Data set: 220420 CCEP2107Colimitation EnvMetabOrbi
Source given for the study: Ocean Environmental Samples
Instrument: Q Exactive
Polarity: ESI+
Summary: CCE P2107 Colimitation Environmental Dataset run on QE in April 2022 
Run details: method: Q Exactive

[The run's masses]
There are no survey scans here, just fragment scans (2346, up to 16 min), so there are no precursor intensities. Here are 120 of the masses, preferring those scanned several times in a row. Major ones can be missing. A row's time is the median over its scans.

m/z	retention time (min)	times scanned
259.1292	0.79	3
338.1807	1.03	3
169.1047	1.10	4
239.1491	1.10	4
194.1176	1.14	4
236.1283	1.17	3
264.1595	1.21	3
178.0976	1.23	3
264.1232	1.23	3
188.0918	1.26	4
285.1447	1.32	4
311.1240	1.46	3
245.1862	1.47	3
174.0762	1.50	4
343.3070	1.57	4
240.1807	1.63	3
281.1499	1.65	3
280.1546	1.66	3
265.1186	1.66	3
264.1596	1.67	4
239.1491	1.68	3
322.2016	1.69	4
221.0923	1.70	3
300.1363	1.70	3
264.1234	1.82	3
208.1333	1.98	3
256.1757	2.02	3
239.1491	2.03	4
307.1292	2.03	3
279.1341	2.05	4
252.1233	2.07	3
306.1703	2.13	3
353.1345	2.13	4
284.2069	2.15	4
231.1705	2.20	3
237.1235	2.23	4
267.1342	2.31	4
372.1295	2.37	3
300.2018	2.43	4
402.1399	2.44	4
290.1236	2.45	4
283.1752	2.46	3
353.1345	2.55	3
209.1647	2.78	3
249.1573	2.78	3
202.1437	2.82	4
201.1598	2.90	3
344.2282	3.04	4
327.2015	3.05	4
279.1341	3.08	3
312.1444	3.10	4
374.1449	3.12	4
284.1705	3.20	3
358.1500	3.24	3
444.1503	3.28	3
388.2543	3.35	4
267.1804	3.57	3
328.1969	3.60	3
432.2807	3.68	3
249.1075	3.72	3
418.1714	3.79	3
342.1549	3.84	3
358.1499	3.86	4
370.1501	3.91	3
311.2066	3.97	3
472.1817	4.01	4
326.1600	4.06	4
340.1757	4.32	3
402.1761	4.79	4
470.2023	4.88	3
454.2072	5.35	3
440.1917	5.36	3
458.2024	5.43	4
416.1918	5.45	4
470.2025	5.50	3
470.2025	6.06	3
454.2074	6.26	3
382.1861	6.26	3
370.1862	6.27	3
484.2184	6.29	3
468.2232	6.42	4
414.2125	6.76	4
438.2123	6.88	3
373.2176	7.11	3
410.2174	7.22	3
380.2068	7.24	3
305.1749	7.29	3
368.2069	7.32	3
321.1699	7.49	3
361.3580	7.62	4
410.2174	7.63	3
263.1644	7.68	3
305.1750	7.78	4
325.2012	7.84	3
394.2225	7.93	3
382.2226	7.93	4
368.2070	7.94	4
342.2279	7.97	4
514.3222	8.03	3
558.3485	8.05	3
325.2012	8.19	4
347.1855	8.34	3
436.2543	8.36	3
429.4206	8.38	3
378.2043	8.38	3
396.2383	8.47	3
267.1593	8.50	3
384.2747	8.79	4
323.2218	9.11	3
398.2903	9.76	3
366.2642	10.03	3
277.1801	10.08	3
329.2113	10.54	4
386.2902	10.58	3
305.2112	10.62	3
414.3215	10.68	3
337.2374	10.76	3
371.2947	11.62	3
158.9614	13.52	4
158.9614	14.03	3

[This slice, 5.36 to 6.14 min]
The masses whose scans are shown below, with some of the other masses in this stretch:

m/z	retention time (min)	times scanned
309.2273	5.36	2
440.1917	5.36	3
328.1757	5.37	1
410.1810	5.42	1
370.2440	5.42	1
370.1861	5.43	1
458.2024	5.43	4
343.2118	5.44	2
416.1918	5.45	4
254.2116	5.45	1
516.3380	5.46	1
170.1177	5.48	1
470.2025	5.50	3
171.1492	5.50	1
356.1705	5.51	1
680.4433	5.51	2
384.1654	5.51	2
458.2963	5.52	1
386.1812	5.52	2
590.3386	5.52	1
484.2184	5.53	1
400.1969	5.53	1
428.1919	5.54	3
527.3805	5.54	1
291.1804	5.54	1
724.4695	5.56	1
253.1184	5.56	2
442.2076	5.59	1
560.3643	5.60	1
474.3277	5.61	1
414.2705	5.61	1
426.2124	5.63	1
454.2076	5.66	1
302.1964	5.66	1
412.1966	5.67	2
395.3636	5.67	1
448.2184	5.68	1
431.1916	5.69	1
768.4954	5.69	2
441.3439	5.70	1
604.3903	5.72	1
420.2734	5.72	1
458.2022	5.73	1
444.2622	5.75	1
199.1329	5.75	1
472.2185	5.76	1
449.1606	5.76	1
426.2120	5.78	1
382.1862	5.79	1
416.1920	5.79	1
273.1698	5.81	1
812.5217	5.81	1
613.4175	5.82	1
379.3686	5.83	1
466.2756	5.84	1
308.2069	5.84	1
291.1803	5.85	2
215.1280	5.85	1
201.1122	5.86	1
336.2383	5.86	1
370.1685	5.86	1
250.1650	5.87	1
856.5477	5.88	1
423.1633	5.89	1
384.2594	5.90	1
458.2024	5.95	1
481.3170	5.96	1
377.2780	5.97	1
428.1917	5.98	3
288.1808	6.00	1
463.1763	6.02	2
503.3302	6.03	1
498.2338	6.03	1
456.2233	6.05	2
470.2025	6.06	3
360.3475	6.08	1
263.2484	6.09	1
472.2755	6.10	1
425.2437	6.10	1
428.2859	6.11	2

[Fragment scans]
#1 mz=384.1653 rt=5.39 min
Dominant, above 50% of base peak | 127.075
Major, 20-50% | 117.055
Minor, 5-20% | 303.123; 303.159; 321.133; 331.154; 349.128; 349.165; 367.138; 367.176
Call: C18H26NO8+; most likely C18H22O8 as [M+NH4]+. No structure assigned. This scan alone may not settle the call.
Assigned peaks: 117.055 = C5H9O3+; 127.075 = C7H11O2+; 303.123 = C17H19O5+; 321.133 = C17H21O6+; 349.128 = C18H21O7+

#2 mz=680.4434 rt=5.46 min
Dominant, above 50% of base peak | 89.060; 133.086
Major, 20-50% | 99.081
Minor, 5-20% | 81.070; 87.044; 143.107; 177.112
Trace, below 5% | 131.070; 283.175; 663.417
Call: Tentatively OCCOCCOCCOCCOCCOCCOCCCCOCCOCCOCCOCCOCCOCCOCCO or a related isomer (C30H62O15, [M+NH4]+). Class: Organooxygen compounds.
Assigned peaks: 81.070 = C6H9+; 87.044 = C4H7O2+; 89.060 = C4H9O2+; 99.081 = C6H11O+; 131.070 = C6H11O3+; 133.086 = C6H13O3+; 143.107 = C8H15O2+; 177.112 = C8H17O4+; 663.417 = C30H63O15+

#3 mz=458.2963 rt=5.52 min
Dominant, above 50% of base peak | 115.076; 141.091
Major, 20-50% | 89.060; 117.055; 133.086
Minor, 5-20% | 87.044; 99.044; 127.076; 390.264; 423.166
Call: C20H44NO10+; most likely C20H40O10 as [M+NH4]+. No structure assigned.
Assigned peaks: 87.044 = C4H7O2+; 89.060 = C4H9O2+; 99.044 = C5H7O2+; 115.076 = C6H11O2+; 117.055 = C5H9O3+; 127.076 = C7H11O2+; 133.086 = C6H13O3+; 141.091 = C8H13O2+

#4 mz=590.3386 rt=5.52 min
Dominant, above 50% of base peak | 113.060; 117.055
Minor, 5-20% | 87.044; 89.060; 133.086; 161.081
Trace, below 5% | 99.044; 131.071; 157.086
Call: C25H52NO14+; most likely C25H48O14 as [M+NH4]+. No structure assigned. Class: Carboxylic acids and derivatives. This scan alone may not settle the call.
Assigned peaks: 87.044 = C4H7O2+; 89.060 = C4H9O2+; 99.044 = C5H7O2+; 113.060 = C6H9O2+; 117.055 = C5H9O3+; 133.086 = C6H13O3+; 161.081 = C7H13O4+

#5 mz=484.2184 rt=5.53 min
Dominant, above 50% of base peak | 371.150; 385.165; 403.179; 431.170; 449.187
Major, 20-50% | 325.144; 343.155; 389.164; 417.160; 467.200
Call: C23H34NO10+; most likely C23H30O10 as [M+NH4]+. No structure assigned.
Assigned peaks: 325.144 = C20H21O4+; 343.155 = C20H23O5+; 371.150 = C21H23O6+; 385.165 = C22H25O6+; 431.170 = C23H27O8+

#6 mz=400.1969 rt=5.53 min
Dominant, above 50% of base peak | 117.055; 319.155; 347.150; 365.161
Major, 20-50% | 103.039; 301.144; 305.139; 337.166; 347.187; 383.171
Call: C19H30NO8+; most likely C19H26O8 as [M+NH4]+. No structure assigned.
Assigned peaks: 103.039 = C4H7O3+; 117.055 = C5H9O3+; 301.144 = C18H21O4+; 305.139 = C17H21O5+; 319.155 = C18H23O5+; 337.166 = C18H25O6+; 347.150 = C19H23O6+; 365.161 = C19H25O7+; 383.171 = C19H27O8+

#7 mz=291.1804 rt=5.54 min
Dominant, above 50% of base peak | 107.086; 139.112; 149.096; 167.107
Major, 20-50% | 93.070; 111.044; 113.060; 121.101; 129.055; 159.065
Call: C14H27O6+; most likely C14H26O6 as [M+H]+. No structure assigned.
Assigned peaks: 93.070 = C7H9+; 107.086 = C8H11+; 111.044 = C6H7O2+; 113.060 = C6H9O2+; 121.101 = C9H13+; 129.055 = C6H9O3+; 139.112 = C9H15O+; 149.096 = C10H13O+; 159.065 = C7H11O4+

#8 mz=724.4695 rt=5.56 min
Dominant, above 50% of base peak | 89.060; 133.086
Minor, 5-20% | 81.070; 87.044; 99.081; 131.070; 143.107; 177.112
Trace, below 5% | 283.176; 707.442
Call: Tentative composition C32H70NO16+.
Structure candidates for C32H66O16 [M+NH4]+, most likely first: OCCOCCOCCOCCOCCOCCOCCOCCCCOCCOCCOCCOCCOCCOCCOCCO (in silico) 0.11; CCOCCOCCOCCOCCOCCOCCOCCOCCOCCOCCOCCOCCOCCOCCOCCO 0.04; not listed 0.85
Assigned peaks: 81.070 = C6H9+; 87.044 = C4H7O2+; 89.060 = C4H9O2+; 99.081 = C6H11O+; 131.070 = C6H11O3+; 133.086 = C6H13O3+; 143.107 = C8H15O2+; 177.112 = C8H17O4+

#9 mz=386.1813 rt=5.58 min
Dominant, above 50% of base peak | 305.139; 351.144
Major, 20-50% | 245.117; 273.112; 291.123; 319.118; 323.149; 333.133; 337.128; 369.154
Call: C18H28NO8+; most likely C18H24O8 as [M+NH4]+. No structure assigned.
Assigned peaks: 245.117 = C15H17O3+; 273.112 = C16H17O4+; 291.123 = C16H19O5+; 305.139 = C17H21O5+; 319.118 = C17H19O6+; 323.149 = C17H23O6+; 333.133 = C18H21O6+; 337.128 = C17H21O7+; 351.144 = C18H23O7+; 369.154 = C18H25O8+

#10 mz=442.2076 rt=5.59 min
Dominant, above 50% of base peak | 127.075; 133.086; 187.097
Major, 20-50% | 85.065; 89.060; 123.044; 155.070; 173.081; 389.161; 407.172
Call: C21H32NO9+; most likely C21H28O9 as [M+NH4]+. No structure assigned.
Assigned peaks: 85.065 = C5H9O+; 89.060 = C4H9O2+; 123.044 = C7H7O2+; 127.075 = C7H11O2+; 133.086 = C6H13O3+; 155.070 = C8H11O3+; 173.081 = C8H13O4+; 187.097 = C9H15O4+; 389.161 = C21H25O7+; 407.172 = C21H27O8+

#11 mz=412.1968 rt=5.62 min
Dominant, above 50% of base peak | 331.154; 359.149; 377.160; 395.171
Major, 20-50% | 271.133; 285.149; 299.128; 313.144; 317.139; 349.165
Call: C20H30NO8+; most likely C20H26O8 as [M+NH4]+. No structure assigned.
Assigned peaks: 271.133 = C17H19O3+; 285.149 = C18H21O3+; 299.128 = C18H19O4+; 313.144 = C19H21O4+; 317.139 = C18H21O5+; 331.154 = C19H23O5+; 349.165 = C19H25O6+; 359.149 = C20H23O6+; 377.160 = C20H25O7+; 395.171 = C20H27O8+

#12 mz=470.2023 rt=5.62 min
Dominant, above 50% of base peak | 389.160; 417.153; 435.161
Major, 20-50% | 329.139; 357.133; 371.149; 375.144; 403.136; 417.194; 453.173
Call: C22H32NO10+; most likely C22H28O10 as [M+NH4]+. No structure assigned.
Assigned peaks: 329.139 = C19H21O5+; 357.133 = C20H21O6+; 371.149 = C21H23O6+; 375.144 = C20H23O7+; 389.160 = C21H25O7+

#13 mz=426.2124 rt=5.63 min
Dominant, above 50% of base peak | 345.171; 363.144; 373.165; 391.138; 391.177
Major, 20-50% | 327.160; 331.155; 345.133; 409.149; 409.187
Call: Ion formula C21H32NO8+; adduct and structure open.
Assigned peaks: 327.160 = C20H23O4+; 331.155 = C19H23O5+; 345.133 = C19H21O6+; 345.171 = C20H25O5+; 363.144 = C19H23O7+; 373.165 = C21H25O6+; 391.177 = C21H27O7+; 409.187 = C21H29O8+

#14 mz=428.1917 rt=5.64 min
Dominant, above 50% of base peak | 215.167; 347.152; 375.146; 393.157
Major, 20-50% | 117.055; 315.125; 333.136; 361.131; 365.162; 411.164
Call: Ion formula C20H30NO9+; adduct and structure open. This scan alone may not settle the call.

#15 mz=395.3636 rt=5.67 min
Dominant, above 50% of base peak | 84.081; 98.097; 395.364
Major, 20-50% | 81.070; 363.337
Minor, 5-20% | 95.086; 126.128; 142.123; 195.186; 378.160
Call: C24H47N2O2+; most likely C24H46N2O2 as [M+H]+. No structure assigned.
Assigned peaks: 81.070 = C6H9+; 84.081 = C5H10N+; 95.086 = C7H11+; 98.097 = C6H12N+; 126.128 = C8H16N+; 142.123 = C8H16NO+; 195.186 = C12H23N2+; 363.337 = C23H43N2O+; 395.364 = precursor

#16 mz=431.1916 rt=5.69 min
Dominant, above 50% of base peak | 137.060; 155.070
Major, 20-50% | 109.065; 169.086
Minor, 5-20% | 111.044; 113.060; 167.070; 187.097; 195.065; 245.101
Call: C20H31O10+; most likely C20H30O10 as [M+H]+. No structure assigned.
Assigned peaks: 109.065 = C7H9O+; 111.044 = C6H7O2+; 113.060 = C6H9O2+; 137.060 = C8H9O2+; 155.070 = C8H11O3+; 167.070 = C9H11O3+; 169.086 = C9H13O3+; 187.097 = C9H15O4+; 195.065 = C10H11O4+; 245.101 = C11H17O6+

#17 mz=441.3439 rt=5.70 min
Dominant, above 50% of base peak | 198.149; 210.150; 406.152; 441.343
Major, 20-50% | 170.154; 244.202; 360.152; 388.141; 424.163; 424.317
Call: C23H45N4O4+; most likely C23H44N4O4 as [M+H]+. No structure assigned. This scan alone may not settle the call.
Assigned peaks: 170.154 = C10H20NO+; 198.149 = C11H20NO2+; 210.150 = C12H20NO2+; 244.202 = C12H26N3O2+; 424.317 = C23H42N3O4+; 441.343 = precursor

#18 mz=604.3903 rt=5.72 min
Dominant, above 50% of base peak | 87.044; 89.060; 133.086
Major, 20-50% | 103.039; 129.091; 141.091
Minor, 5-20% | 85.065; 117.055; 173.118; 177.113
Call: Tentatively C=CCOCCOCCOCCOCCOCCOCCOCCOCCOCCOCCOCCOCCO or a related isomer (C27H54O13, [M+NH4]+).
Structure candidates for C27H54O13 [M+NH4]+, most likely first: C=CCOCCOCCOCCOCCOCCOCCOCCOCCOCCOCCOCCOCCO 0.11; not listed 0.89
Assigned peaks: 85.065 = C5H9O+; 87.044 = C4H7O2+; 89.060 = C4H9O2+; 103.039 = C4H7O3+; 117.055 = C5H9O3+; 129.091 = C7H13O2+; 133.086 = C6H13O3+; 141.091 = C8H13O2+; 173.118 = C9H17O3+; 177.113 = C8H17O4+

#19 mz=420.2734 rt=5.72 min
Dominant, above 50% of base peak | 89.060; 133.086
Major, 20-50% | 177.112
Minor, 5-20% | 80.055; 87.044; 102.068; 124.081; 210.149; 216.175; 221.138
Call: Small ions: 133.086 C6H13O3+, 89.060 C4H9O2+, 87.044 C4H7O2+. Possible markers: 133.086 (polyethylene glycol unit), 89.060 (polyethylene glycol unit). Formula: undetermined. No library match.

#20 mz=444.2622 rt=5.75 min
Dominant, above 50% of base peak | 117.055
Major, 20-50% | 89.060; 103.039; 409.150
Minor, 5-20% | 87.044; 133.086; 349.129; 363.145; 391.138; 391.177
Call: Small ions: 133.086 C6H13O3+, 117.055 C5H9O3+, 103.039 C4H7O3+, 89.060 C4H9O2+, 87.044 C4H7O2+. Possible markers: 133.086 (polyethylene glycol unit), 89.060 (polyethylene glycol unit). Formula: undetermined. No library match.

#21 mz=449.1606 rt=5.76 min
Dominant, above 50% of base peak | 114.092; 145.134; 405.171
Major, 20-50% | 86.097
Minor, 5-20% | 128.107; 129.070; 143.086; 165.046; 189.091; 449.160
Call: Tentative composition C20H31Cl2N2O5+.
Assigned peaks: 86.097 = C5H12N+; 114.092 = C6H12NO+; 128.107 = C7H14NO+; 129.070 = C10H9+; 143.086 = C11H11+; 145.134 = C7H17N2O+; 165.046 = C10H10Cl+; 189.091 = C12H13O2+; 405.171 = C19H31Cl2N2O3+; 449.160 = precursor

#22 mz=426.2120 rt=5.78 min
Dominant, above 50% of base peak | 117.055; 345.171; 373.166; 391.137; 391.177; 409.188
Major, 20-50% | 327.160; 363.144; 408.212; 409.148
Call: C21H32NO8+; most likely C21H28O8 as [M+NH4]+. No structure assigned.
Assigned peaks: 117.055 = C5H9O3+; 327.160 = C20H23O4+; 345.171 = C20H25O5+; 363.144 = C19H23O7+; 373.166 = C21H25O6+

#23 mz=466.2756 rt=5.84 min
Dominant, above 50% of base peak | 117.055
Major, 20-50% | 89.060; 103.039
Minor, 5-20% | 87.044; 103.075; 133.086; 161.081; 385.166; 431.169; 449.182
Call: Small ions: 161.081 C7H13O4+, 133.086 C6H13O3+, 117.055 C5H9O3+, 103.075 C5H11O2+, 103.039 C4H7O3+, 89.060 C4H9O2+, 87.044 C4H7O2+. Possible markers: 133.086 (polyethylene glycol unit), 89.060 (polyethylene glycol unit). Formula: undetermined. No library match.

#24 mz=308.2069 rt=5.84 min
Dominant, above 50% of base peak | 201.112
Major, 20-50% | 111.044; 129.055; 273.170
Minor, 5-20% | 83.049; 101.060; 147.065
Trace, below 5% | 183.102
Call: Ion formula C14H30NO6+; adduct and structure open. Class: Fatty Acyls.
Assigned peaks: 83.049 = C5H7O+; 101.060 = C5H9O2+; 111.044 = C6H7O2+; 129.055 = C6H9O3+; 147.065 = C6H11O4+; 273.170 = C14H25O5+

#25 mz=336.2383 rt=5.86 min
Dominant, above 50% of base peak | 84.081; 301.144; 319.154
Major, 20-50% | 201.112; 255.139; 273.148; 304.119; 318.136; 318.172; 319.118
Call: Ion formula C16H34NO6+; adduct and structure open. Another ion of the same compound would help confirm this.

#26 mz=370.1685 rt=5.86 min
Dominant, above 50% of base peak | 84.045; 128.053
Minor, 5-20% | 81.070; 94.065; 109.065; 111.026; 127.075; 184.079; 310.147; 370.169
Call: C18H28NO5S+; most likely C18H27NO5S as [M+H]+. No structure assigned.
Assigned peaks: 81.070 = C6H9+; 84.045 = C4H6NO+; 94.065 = C6H8N+; 109.065 = C7H9O+; 111.026 = C6H7S+; 127.075 = C7H11O2+; 128.053 = C6H10NS+; 184.079 = C9H14NOS+; 310.147 = C16H24NO3S+; 370.169 = precursor

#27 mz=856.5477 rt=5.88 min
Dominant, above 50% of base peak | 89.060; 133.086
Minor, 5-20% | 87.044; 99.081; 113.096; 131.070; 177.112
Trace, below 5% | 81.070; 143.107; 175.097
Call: Tentative composition C38H82NO19+. Class: Organooxygen compounds.
Structure candidates for C38H78O19 [M+NH4]+, most likely first: CCC(CO)(COCCOCCOCCOCCOCCOCCOCCOCCO)COCCOCCOCCOCCOCCOCCOCCOCCO (in silico) 0.08; OCCOCCOCCOCCOCCOCCOCCOCCOCCCCOCCOCCOCCOCCOCCOCCOCCOCCOCCO 0.04; not listed 0.88
Assigned peaks: 81.070 = C6H9+; 87.044 = C4H7O2+; 89.060 = C4H9O2+; 99.081 = C6H11O+; 113.096 = C7H13O+; 131.070 = C6H11O3+; 133.086 = C6H13O3+; 177.112 = C8H17O4+

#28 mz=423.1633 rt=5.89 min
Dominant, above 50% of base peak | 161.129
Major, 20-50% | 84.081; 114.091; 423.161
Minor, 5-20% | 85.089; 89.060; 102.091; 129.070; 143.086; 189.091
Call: Small ions: 161.129 C7H17N2O2+, 143.086 C11H11+, 129.070 C10H9+, 114.091 C6H12NO+, 102.091 C5H12NO+, 89.060 C4H9O2+, 84.081 C5H10N+. Possible markers: 84.081 (lysine or pipecolate immonium). Formula: undetermined. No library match.

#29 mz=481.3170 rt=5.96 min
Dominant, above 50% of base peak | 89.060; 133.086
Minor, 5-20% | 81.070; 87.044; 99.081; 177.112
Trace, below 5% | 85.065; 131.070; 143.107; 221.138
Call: Ranked ion formulas (unconfirmed): C27H45O7+ 0.58. Assuming C27H45O7+: assigned ions: 131.070 C6H11O3+, 99.081 C6H11O+, 87.044 C4H7O2+, 81.070 C6H9+. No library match.

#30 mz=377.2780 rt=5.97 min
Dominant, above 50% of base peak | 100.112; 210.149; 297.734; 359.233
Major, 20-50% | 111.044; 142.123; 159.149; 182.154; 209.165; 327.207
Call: Small ions: 159.149 C8H19N2O+, 142.123 C8H16NO+, 111.044 C6H7O2+, 100.112 C6H14N+. Formula: undetermined. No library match.

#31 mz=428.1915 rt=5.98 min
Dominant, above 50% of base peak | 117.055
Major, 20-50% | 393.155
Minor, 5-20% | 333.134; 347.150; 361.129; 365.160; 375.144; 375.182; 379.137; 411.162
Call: C20H30NO9+; most likely C20H26O9 as [M+NH4]+. No structure assigned.
Assigned peaks: 117.055 = C5H9O3+; 333.134 = C18H21O6+; 347.150 = C19H23O6+; 361.129 = C19H21O7+; 365.160 = C19H25O7+; 375.144 = C20H23O7+; 393.155 = C20H25O8+

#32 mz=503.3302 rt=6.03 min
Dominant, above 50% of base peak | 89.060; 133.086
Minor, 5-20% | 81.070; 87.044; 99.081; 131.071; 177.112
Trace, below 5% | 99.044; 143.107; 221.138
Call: Small ions: 133.086 C6H13O3+, 131.071 C6H11O3+, 99.081 C6H11O+, 89.060 C4H9O2+, 87.044 C4H7O2+, 81.070 C6H9+. Possible markers: 133.086 (polyethylene glycol unit), 89.060 (polyethylene glycol unit). Formula: undetermined. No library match.

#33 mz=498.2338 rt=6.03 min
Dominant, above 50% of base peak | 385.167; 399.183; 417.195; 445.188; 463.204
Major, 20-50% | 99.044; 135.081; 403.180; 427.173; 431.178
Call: Ion formula C24H36NO10+; adduct and structure open.
Assigned peaks: 99.044 = C5H7O2+; 135.081 = C9H11O+; 431.178 = C19H29NO10+•

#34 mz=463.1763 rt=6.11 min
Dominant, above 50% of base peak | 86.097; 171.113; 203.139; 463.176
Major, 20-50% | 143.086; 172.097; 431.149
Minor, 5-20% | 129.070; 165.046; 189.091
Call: Tentative composition C21H33Cl2N2O5+. This scan alone may not settle the call.
Assigned peaks: 86.097 = C5H12N+; 129.070 = C10H9+; 143.086 = C11H11+; 165.046 = C10H10Cl+; 171.113 = C8H15N2O2+; 172.097 = C8H14NO3+; 189.091 = C12H13O2+; 203.139 = C9H19N2O3+; 431.149 = C20H29Cl2N2O4+; 463.176 = precursor

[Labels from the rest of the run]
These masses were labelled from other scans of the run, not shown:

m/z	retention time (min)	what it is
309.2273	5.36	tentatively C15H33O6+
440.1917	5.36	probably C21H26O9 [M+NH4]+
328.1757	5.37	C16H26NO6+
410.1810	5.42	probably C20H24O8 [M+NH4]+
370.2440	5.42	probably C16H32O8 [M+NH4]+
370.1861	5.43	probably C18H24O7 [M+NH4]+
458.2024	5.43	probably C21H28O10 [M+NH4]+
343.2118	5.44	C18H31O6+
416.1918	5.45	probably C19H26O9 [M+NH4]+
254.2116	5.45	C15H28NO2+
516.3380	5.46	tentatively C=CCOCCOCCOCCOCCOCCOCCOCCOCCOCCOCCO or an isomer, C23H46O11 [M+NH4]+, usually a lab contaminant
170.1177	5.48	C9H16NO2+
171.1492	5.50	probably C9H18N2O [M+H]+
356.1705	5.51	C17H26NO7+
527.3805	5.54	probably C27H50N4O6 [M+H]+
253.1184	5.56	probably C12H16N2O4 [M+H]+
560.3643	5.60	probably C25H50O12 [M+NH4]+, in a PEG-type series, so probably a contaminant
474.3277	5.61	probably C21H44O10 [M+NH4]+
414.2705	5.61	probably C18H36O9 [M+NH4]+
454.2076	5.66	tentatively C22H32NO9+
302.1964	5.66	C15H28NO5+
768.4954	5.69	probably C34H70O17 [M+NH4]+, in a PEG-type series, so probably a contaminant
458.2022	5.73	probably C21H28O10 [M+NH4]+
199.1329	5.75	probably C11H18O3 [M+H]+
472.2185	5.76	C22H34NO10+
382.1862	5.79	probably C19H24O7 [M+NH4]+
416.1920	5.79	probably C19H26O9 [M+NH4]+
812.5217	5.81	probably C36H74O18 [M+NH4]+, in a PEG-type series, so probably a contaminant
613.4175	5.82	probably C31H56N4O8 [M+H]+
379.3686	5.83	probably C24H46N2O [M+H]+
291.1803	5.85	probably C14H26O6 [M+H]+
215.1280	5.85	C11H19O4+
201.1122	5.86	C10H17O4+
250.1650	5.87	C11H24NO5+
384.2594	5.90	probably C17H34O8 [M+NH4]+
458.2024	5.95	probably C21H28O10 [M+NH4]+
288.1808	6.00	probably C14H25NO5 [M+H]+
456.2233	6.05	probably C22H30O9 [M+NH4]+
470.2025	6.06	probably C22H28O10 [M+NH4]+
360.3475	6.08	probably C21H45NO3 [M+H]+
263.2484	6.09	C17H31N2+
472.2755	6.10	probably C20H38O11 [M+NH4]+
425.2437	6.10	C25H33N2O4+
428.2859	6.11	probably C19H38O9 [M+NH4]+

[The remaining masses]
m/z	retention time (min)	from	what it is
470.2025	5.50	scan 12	probably C22H28O10 [M+NH4]+
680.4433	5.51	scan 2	tentatively OCCOCCOCCOCCOCCOCCOCCCCOCCOCCOCCOCCOCCOCCOCCO or an isomer, C30H62O15 [M+NH4]+, usually a lab contaminant
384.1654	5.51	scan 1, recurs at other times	probably C18H22O8 [M+NH4]+ (perhaps background, or a peak's tail)
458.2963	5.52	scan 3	probably C20H40O10 [M+NH4]+
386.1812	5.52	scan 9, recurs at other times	probably C18H24O8 [M+NH4]+ (perhaps background, or a peak's tail)
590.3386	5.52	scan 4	probably C25H48O14 [M+NH4]+
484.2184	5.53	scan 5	probably C23H30O10 [M+NH4]+
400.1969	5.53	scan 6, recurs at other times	probably C19H26O8 [M+NH4]+ (perhaps background, or a peak's tail)
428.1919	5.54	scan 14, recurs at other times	probably C20H30NO9+ (perhaps background, or a peak's tail)
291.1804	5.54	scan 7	probably C14H26O6 [M+H]+
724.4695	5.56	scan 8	tentatively C32H70NO16+, in a PEG-type series, so probably a contaminant
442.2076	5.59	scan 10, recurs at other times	probably C21H28O9 [M+NH4]+ (perhaps background, or a peak's tail)
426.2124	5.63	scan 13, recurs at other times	C21H32NO8+ (perhaps background, or a peak's tail)
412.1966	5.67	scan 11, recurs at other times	probably C20H26O8 [M+NH4]+ (perhaps background, or a peak's tail)
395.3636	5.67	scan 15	probably C24H46N2O2 [M+H]+
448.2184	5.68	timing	probably [M+NH4]+ of the molecule that gives 431.1916 (C20H30O10)
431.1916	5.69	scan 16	probably C20H30O10 [M+H]+
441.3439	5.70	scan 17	probably C23H44N4O4 [M+H]+
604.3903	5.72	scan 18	tentatively C=CCOCCOCCOCCOCCOCCOCCOCCOCCOCCOCCOCCOCCO or an isomer, C27H54O13 [M+NH4]+, usually a lab contaminant
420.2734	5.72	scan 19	no label
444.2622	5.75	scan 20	no label
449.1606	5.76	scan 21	tentatively C20H31Cl2N2O5+
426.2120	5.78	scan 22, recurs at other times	probably C21H28O8 [M+NH4]+ (perhaps background, or a peak's tail)
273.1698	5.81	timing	probably [M+H-H2O]+ of the molecule that gives 291.1803 (C14H26O6)
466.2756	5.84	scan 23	no label
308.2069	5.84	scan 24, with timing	probably [M+NH4]+ of the molecule that gives 291.1803 (C14H26O6)
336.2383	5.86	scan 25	probably C16H34NO6+
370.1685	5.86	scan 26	probably C18H27NO5S [M+H]+
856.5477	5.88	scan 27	tentatively C38H82NO19+, in a PEG-type series, so probably a contaminant
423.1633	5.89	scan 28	no label
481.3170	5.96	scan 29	no label
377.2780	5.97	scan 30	no label
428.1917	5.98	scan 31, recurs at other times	probably C20H26O9 [M+NH4]+ (perhaps background, or a peak's tail)
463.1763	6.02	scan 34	tentatively C21H33Cl2N2O5+
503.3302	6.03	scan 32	no label
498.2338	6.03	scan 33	C24H36NO10+

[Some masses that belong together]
- At 5.69 min, 2 masses probably come from one molecule, C20H30O10: 431.1916 [M+H]+ and 448.2184 [M+NH4]+.
- At 5.85 min, 3 masses probably come from one molecule, C14H26O6: 291.1803 [M+H]+, 308.2069 [M+NH4]+ and 273.1698 [M+H-H2O]+.